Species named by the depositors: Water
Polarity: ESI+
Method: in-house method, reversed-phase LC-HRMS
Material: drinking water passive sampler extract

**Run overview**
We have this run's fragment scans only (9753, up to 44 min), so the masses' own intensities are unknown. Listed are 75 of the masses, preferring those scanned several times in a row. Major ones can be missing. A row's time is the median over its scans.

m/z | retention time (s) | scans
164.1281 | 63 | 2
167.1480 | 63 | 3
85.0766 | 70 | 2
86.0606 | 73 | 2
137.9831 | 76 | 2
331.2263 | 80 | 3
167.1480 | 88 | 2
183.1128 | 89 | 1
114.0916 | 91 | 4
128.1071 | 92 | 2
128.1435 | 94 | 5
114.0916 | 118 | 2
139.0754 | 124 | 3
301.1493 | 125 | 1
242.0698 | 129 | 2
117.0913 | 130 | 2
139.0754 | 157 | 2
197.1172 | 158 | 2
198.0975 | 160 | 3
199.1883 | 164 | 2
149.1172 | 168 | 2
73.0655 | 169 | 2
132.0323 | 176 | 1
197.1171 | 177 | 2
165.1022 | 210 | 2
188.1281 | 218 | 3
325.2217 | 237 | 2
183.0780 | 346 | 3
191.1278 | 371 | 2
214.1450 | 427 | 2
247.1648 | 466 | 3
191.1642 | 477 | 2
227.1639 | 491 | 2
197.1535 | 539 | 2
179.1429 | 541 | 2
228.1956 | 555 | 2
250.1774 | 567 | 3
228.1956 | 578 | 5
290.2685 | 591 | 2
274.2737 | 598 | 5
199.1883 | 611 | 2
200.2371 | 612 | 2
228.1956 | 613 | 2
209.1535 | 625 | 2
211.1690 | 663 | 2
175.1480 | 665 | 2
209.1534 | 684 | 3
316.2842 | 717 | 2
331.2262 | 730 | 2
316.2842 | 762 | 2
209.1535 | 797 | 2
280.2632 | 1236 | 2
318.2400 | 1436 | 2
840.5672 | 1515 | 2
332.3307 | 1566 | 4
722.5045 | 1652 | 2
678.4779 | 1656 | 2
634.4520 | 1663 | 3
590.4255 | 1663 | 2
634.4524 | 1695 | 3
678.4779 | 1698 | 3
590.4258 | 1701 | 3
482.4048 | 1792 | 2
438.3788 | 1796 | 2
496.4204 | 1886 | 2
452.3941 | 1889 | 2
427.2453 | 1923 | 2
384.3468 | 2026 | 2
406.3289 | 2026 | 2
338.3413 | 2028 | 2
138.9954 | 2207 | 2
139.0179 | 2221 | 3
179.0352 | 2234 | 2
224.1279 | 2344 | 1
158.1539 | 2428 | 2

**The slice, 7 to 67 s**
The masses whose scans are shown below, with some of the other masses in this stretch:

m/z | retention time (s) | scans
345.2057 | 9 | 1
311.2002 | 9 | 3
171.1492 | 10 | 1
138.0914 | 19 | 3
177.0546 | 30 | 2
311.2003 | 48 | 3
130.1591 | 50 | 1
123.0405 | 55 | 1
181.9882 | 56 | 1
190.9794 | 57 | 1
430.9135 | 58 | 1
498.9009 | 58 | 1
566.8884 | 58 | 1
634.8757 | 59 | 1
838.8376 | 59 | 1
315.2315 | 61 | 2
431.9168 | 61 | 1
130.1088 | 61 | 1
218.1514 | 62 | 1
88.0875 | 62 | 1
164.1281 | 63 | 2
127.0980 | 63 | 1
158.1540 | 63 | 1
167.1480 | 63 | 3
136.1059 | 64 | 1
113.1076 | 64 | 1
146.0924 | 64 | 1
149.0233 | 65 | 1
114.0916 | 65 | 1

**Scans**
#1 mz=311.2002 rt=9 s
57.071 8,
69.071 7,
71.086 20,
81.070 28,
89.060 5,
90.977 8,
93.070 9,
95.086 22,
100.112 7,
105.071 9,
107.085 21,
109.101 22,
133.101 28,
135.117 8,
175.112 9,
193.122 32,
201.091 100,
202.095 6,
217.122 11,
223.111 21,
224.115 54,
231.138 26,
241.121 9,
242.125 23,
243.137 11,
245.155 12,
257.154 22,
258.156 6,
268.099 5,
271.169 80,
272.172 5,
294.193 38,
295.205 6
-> Composition C21H27O2+; not identified further. (p = 0.93).
Annotated peaks:
  271.169: C18H23O2+ (C3H4 lost)
  257.154: C17H21O2+ (C4H6 lost)
  243.137: C16H19O2+ (C5H8 lost)
  241.121: C16H17O2+ (C5H10 lost)
  231.138: C15H19O2+ (C6H8 lost)
  223.111: C16H15O+ (C5H12O lost)
  217.122: C14H17O2+ (C7H10 lost)
  201.091: C13H13O2+ (C8H14 lost)
  193.122: C12H17O2+ (C9H10 lost)
  175.112: C12H15O+ (C9H12O lost)
  135.117: C10H15+ (C11H12O2 lost)
  133.101: C10H13+ (C11H14O2 lost)
  109.101: C8H13+
  107.085: C8H11+
  105.071: C8H9+
  95.086: C7H11+
  93.070: C7H9+
  81.070: C6H9+
  71.086: C5H11+
  69.071: C5H9+
  57.071: C4H9+

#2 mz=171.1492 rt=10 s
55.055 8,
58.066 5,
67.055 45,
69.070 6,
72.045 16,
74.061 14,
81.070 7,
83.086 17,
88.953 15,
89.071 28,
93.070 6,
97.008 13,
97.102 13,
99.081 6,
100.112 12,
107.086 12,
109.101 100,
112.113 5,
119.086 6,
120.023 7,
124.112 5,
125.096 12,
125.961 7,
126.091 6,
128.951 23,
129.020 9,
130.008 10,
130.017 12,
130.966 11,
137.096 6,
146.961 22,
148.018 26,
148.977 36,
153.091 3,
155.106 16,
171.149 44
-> Ion C9H19N2O+, likely [M+H]+ of C9H18N2O; structure open. (p = 0.81).
Annotated peaks:
  171.149: C9H19N2O+ precursor
  126.091: C7H12NO+ (C2H7N lost)
  125.096: C8H13O+ (CH6N2 lost)
  124.112: C8H14N+ (CH5NO lost)
  112.113: C7H14N+ (C2H5NO lost)
  109.101: C8H13+ (CH6N2O lost)
  107.086: C8H11+
  100.112: C6H14N+ (C3H5NO lost)
  99.081: C6H11O+ (C3H8N2 lost)
  97.102: C7H13+ (C2H6N2O lost)
  93.070: C7H9+
  89.071: C3H9N2O+ (C6H10 lost)
  83.086: C6H11+ (C3H8N2O lost)
  81.070: C6H9+ (C3H10N2O lost)
  74.061: C3H8NO+ (C6H11N lost)
  72.045: C3H6NO+ (C6H13N lost)
  69.070: C5H9+ (C4H10N2O lost)
  67.055: C5H7+ (C4H12N2O lost)
  58.066: C3H8N+ (C6H11NO lost)
  55.055: C4H7+ (C5H12N2O lost)

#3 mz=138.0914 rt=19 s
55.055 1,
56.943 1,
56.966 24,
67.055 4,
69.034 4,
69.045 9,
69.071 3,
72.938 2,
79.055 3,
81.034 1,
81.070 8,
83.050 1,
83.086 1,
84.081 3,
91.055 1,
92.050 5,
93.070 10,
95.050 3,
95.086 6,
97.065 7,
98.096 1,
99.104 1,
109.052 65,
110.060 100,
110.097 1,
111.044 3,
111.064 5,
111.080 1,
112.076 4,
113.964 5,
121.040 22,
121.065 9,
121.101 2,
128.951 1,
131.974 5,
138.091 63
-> Ion C8H12NO+, likely [M+H]+ of C8H11NO; structure open. (p = 0.93).
Candidates for C8H11NO [M+H]+, with the chance of each:
  10% 4-(ethylamino)phenol, CCNc1ccc(O)cc1
  90% none of these
Annotated peaks:
  138.091: C8H12NO+ precursor
  121.065: C8H9O+ (NH3 lost)
  110.060: C6H8NO+ (C2H4 lost)
  109.052: C6H7NO+•
  97.065: C6H9O+ (C2H3N lost)
  95.086: C7H11+ (HNCO lost)
  93.070: C7H9+ (CH3NO lost)
  92.050: C6H6N+ (C2H6O lost)
  81.070: C6H9+ (C2H3NO lost)

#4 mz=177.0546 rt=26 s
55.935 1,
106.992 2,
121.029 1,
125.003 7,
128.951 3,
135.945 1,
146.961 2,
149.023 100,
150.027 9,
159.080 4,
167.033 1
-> Composition C10H9O3+; not identified further. Possibly formed in the source. (p = 0.96).
Annotated peaks:
  149.023: C8H5O3+ (C2H4 lost)

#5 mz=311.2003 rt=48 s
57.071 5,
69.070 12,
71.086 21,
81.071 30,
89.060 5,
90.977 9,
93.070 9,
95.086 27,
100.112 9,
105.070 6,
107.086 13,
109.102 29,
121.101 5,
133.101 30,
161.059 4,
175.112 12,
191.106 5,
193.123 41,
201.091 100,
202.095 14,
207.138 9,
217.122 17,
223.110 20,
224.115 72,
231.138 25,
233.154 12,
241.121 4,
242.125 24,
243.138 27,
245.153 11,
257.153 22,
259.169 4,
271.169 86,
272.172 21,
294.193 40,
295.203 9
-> Composition C21H27O2+; not identified further. (p = 0.93).
Annotated peaks:
  271.169: C18H23O2+ (C3H4 lost)
  257.153: C17H21O2+ (C4H6 lost)
  245.153: C16H21O2+ (C5H6 lost)
  243.138: C16H19O2+ (C5H8 lost)
  233.154: C15H21O2+ (C6H6 lost)
  231.138: C15H19O2+ (C6H8 lost)
  217.122: C14H17O2+ (C7H10 lost)
  207.138: C13H19O2+ (C8H8 lost)
  201.091: C13H13O2+ (C8H14 lost)
  193.123: C12H17O2+ (C9H10 lost)
  191.106: C12H15O2+ (C9H12 lost)
  175.112: C12H15O+ (C9H12O lost)
  161.059: C10H9O2+ (C11H18 lost)
  133.101: C10H13+ (C11H14O2 lost)
  121.101: C9H13+ (C12H14O2 lost)
  109.102: C8H13+
  107.086: C8H11+
  105.070: C8H9+
  95.086: C7H11+
  93.070: C7H9+
  81.071: C6H9+
  71.086: C5H11+
  69.070: C5H9+
  57.071: C4H9+

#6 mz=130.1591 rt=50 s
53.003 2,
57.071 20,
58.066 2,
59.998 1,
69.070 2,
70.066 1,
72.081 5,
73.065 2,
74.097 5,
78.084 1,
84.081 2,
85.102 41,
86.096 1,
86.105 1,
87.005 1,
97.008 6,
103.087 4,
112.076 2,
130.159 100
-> Composition C8H20N+; not identified further. (p = 0.97).
Annotated peaks:
  130.159: C8H20N+ precursor
  85.102: C6H13+ (C2H7N lost)
  74.097: C4H12N+ (C4H8 lost)
  72.081: C4H10N+ (C4H10 lost)
  69.070: C5H9+
  58.066: C3H8N+ (C5H12 lost)
  57.071: C4H9+ (C4H11N lost)

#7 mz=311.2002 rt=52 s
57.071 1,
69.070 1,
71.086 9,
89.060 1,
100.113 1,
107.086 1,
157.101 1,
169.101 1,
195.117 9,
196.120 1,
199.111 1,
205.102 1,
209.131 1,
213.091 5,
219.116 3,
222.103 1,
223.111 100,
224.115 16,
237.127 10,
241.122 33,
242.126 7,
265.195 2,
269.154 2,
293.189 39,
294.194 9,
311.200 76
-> [M+H]+ of C21H26O2: Cannabinol, CCCCCc1cc(O)c2c(c1)OC(C)(C)c1ccc(C)cc1-2, or an isomer much like it. (p = 0.99).
Candidates for C21H26O2 [M+H]+, with the chance of each:
  37% Cannabinol, CCCCCc1cc(O)c2c(c1)OC(C)(C)c1ccc(C)cc1-2
  5% Cannabinodiol, C=C(C)c1ccc(C)cc1-c1c(O)cc(CCCCC)cc1O
  4% 6,6,10-trimethyl-3-pentylbenzo[c]chromen-1-ol, CCCCCc1cc(O)c2c(c1)OC(C)(C)c1cccc(C)c1-2
  54% none of these
Annotated peaks:
  311.200: C21H27O2+ precursor
  293.189: C21H25O+ (H2O lost)
  241.122: C16H17O2+ (C5H10 lost)
  237.127: C17H17O+ (C4H10O lost)
  223.111: C16H15O+ (C5H12O lost)
  213.091: C14H13O2+ (C7H14 lost)
  195.117: C15H15+ (C6H12O2 lost)
  71.086: C5H11+

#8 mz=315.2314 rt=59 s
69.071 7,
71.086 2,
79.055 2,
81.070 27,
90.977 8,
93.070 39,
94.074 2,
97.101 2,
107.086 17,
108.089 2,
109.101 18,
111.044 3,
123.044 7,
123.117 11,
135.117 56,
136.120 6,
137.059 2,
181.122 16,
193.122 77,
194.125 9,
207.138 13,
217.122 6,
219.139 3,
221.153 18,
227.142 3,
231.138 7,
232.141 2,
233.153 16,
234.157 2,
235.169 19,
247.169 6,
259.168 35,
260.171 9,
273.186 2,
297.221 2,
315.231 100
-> Ion C21H31O2+, likely [M+H]+ of C21H30O2; structure open. (p = 0.95).
Candidates for C21H30O2 [M+H]+, with the chance of each:
  21% delta9-Tetrahydrocannabinol, CCCCCc1cc(O)c2c(c1)OC(C)(C)C1CCC(C)=CC21
  19% Cannabidiol, C=C(C)C1CCC(C)=CC1c1c(O)cc(CCCCC)cc1O
  4% Isotetrahydrocannabinol, C=C(C)C1CCC2(C)CC1c1c(O)cc(CCCCC)cc1O2
  4% C=C(C)C1CCC=C(C)C1c1c(O)cc(CCCCC)cc1O
  4% CC=CC1CCC(C)=CC1c1c(O)cc(CCCCC)cc1O
  48% none of these
Annotated peaks:
  315.231: C21H31O2+ precursor
  259.168: C17H23O2+ (C4H8 lost)
  247.169: C16H23O2+ (C5H8 lost)
  235.169: C15H23O2+ (C6H8 lost)
  233.153: C15H21O2+ (C6H10 lost)
  231.138: C15H19O2+ (C6H12 lost)
  221.153: C14H21O2+ (C7H10 lost)
  217.122: C14H17O2+ (C7H14 lost)
  207.138: C13H19O2+ (C8H12 lost)
  193.122: C12H17O2+ (C9H14 lost)
  181.122: C11H17O2+ (C10H14 lost)
  135.117: C10H15+ (C11H16O2 lost)
  123.117: C9H15+ (C12H16O2 lost)
  123.044: C7H7O2+ (C14H24 lost)
  109.101: C8H13+
  107.086: C8H11+
  93.070: C7H9+
  81.070: C6H9+
  69.071: C5H9+

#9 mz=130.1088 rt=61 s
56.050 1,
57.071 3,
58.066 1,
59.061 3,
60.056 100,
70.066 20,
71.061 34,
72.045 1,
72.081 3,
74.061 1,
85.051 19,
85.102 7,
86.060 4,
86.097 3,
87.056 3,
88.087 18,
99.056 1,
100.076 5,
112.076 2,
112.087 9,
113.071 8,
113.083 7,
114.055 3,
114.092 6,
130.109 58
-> Ion C4H12N5+, likely [M+H]+ of C4H11N5; structure open. (p = 0.99).
Annotated peaks:
  130.109: C4H12N5+ precursor
  113.083: C4H9N4+ (NH3 lost)
  88.087: C3H10N3+ (CH2N2 lost)
  71.061: C3H7N2+ (CH5N3 lost)

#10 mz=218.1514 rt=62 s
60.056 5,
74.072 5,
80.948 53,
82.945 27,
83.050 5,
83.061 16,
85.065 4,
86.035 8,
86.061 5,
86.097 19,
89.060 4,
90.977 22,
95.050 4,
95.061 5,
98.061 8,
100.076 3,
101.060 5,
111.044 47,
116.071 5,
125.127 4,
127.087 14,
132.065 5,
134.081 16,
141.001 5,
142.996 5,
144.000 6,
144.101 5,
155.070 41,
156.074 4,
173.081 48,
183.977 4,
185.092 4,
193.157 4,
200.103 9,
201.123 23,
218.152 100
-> Composition C12H21NNaO+; not identified further. Another ion of the same compound would help confirm this.

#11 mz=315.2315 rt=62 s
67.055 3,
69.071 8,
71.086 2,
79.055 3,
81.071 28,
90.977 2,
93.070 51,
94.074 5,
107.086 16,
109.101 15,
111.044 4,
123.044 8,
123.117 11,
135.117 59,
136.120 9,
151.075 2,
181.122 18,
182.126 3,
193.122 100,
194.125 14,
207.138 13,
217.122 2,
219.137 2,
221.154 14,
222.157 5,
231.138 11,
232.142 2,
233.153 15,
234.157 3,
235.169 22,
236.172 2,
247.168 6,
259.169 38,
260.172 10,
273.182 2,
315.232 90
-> Ion C21H31O2+, likely [M+H]+ of C21H30O2; structure open. (p = 0.95).
Candidates for C21H30O2 [M+H]+, with the chance of each:
  21% delta9-Tetrahydrocannabinol, CCCCCc1cc(O)c2c(c1)OC(C)(C)C1CCC(C)=CC21
  19% Cannabidiol, C=C(C)C1CCC(C)=CC1c1c(O)cc(CCCCC)cc1O
  4% Isotetrahydrocannabinol, C=C(C)C1CCC2(C)CC1c1c(O)cc(CCCCC)cc1O2
  4% C=C(C)C1CCC=C(C)C1c1c(O)cc(CCCCC)cc1O
  4% CC=CC1CCC(C)=CC1c1c(O)cc(CCCCC)cc1O
  48% none of these
Annotated peaks:
  315.232: C21H31O2+ precursor
  259.169: C17H23O2+ (C4H8 lost)
  235.169: C15H23O2+ (C6H8 lost)
  233.153: C15H21O2+ (C6H10 lost)
  231.138: C15H19O2+ (C6H12 lost)
  221.154: C14H21O2+ (C7H10 lost)
  207.138: C13H19O2+ (C8H12 lost)
  193.122: C12H17O2+ (C9H14 lost)
  181.122: C11H17O2+ (C10H14 lost)
  135.117: C10H15+ (C11H16O2 lost)
  123.117: C9H15+ (C12H16O2 lost)
  123.044: C7H7O2+ (C14H24 lost)
  111.044: C6H7O2+
  109.101: C8H13+
  107.086: C8H11+
  93.070: C7H9+
  81.071: C6H9+
  69.071: C5H9+

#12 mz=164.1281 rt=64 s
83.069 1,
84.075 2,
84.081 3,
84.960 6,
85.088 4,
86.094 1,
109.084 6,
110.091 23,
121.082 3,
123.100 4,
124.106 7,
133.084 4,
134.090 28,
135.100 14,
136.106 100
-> Composition C7H18NO3+; not identified further. A better scan would help confirm this. Much of the strong signal is not assigned to this ion.

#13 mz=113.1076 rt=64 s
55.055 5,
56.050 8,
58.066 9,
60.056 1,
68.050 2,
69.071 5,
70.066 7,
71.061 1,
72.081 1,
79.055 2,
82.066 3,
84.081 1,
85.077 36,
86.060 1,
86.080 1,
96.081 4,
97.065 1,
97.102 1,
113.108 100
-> Ion C6H13N2+, likely [M+H]+ of C6H12N2; structure open. (p = 0.87).
Annotated peaks:
  113.108: C6H13N2+ precursor
  96.081: C6H10N+ (NH3 lost)
  85.077: C4H9N2+ (C2H4 lost)
  82.066: C5H8N+ (CH5N lost)
  70.066: C4H8N+ (C2H5N lost)
  69.071: C5H9+ (CH4N2 lost)
  68.050: C4H6N+ (C2H7N lost)
  58.066: C3H8N+ (C3H5N lost)
  56.050: C3H6N+ (C3H7N lost)
  55.055: C4H7+ (C2H6N2 lost)

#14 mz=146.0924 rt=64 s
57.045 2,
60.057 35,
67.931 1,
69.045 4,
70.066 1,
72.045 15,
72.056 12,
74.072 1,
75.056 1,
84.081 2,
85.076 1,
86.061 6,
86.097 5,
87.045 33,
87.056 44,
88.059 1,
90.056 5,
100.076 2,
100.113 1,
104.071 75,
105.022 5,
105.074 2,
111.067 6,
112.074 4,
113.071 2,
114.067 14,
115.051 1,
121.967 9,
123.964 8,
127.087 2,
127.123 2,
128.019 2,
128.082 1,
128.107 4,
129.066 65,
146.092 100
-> Ion C5H12N3O2+, likely [M+H]+ of C5H11N3O2; structure open. (p = 0.99).
Annotated peaks:
  146.092: C5H12N3O2+ precursor
  129.066: C5H9N2O2+ (NH3 lost)
  114.067: C4H8N3O+ (CH4O lost)
  104.071: C4H10NO2+ (CH2N2 lost)
  90.056: C3H8NO2+ (C2H4N2 lost)
  87.056: C3H7N2O+ (C2H5NO lost)
  87.045: C4H7O2+ (CH5N3 lost)
  86.061: C4H8NO+ (CH4N2O lost)
  72.045: C3H6NO+ (C2H6N2O lost)
  69.045: C3H5N2+ (C2H7NO2 lost)

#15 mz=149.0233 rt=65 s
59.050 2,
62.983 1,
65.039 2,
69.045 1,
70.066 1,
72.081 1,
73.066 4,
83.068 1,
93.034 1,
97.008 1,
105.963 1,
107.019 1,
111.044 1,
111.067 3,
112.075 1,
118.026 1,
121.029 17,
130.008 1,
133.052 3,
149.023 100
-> Composition C8H5O3+; not identified further. (p = 0.92).
Annotated peaks:
  149.023: C8H5O3+ precursor
  121.029: C7H5O2+ (CO lost)
  93.034: C6H5O+ (C2O2 lost)
  65.039: C5H5+ (C3O3 lost)

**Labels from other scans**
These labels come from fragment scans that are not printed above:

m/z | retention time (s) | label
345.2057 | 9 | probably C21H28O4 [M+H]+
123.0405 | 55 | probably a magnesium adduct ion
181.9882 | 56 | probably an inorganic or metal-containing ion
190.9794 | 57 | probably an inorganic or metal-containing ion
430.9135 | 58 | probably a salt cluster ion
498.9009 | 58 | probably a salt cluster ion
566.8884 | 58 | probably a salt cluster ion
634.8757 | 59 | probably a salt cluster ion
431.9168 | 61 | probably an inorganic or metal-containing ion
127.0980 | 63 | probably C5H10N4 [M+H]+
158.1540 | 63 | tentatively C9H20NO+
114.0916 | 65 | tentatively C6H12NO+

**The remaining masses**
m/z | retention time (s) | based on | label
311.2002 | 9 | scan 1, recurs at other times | C21H27O2+ (perhaps background, or a peak's tail)
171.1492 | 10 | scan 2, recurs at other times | probably C9H18N2O [M+H]+ (perhaps background, or a peak's tail)
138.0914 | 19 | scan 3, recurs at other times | probably C8H11NO [M+H]+ (perhaps background, or a peak's tail)
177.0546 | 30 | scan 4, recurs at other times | probably C10H9O3+ (perhaps background, or a peak's tail)
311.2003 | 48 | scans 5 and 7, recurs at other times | Cannabinol or an isomer, C21H26O2 [M+H]+ (perhaps background, or a peak's tail)
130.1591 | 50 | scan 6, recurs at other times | C8H20N+ (perhaps background, or a peak's tail)
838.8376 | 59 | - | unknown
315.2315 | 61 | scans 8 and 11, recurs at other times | probably C21H30O2 [M+H]+ (perhaps background, or a peak's tail)
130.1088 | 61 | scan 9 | probably C4H11N5 [M+H]+
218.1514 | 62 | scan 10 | probably C12H21NNaO+
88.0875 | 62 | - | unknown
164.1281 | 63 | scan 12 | probably C7H18NO3+ (the spectrum may be mixed)
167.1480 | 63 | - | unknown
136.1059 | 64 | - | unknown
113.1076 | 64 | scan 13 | probably C6H12N2 [M+H]+
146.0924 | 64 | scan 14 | probably C5H11N3O2 [M+H]+
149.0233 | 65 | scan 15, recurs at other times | C8H5O3+ (perhaps background, or a peak's tail)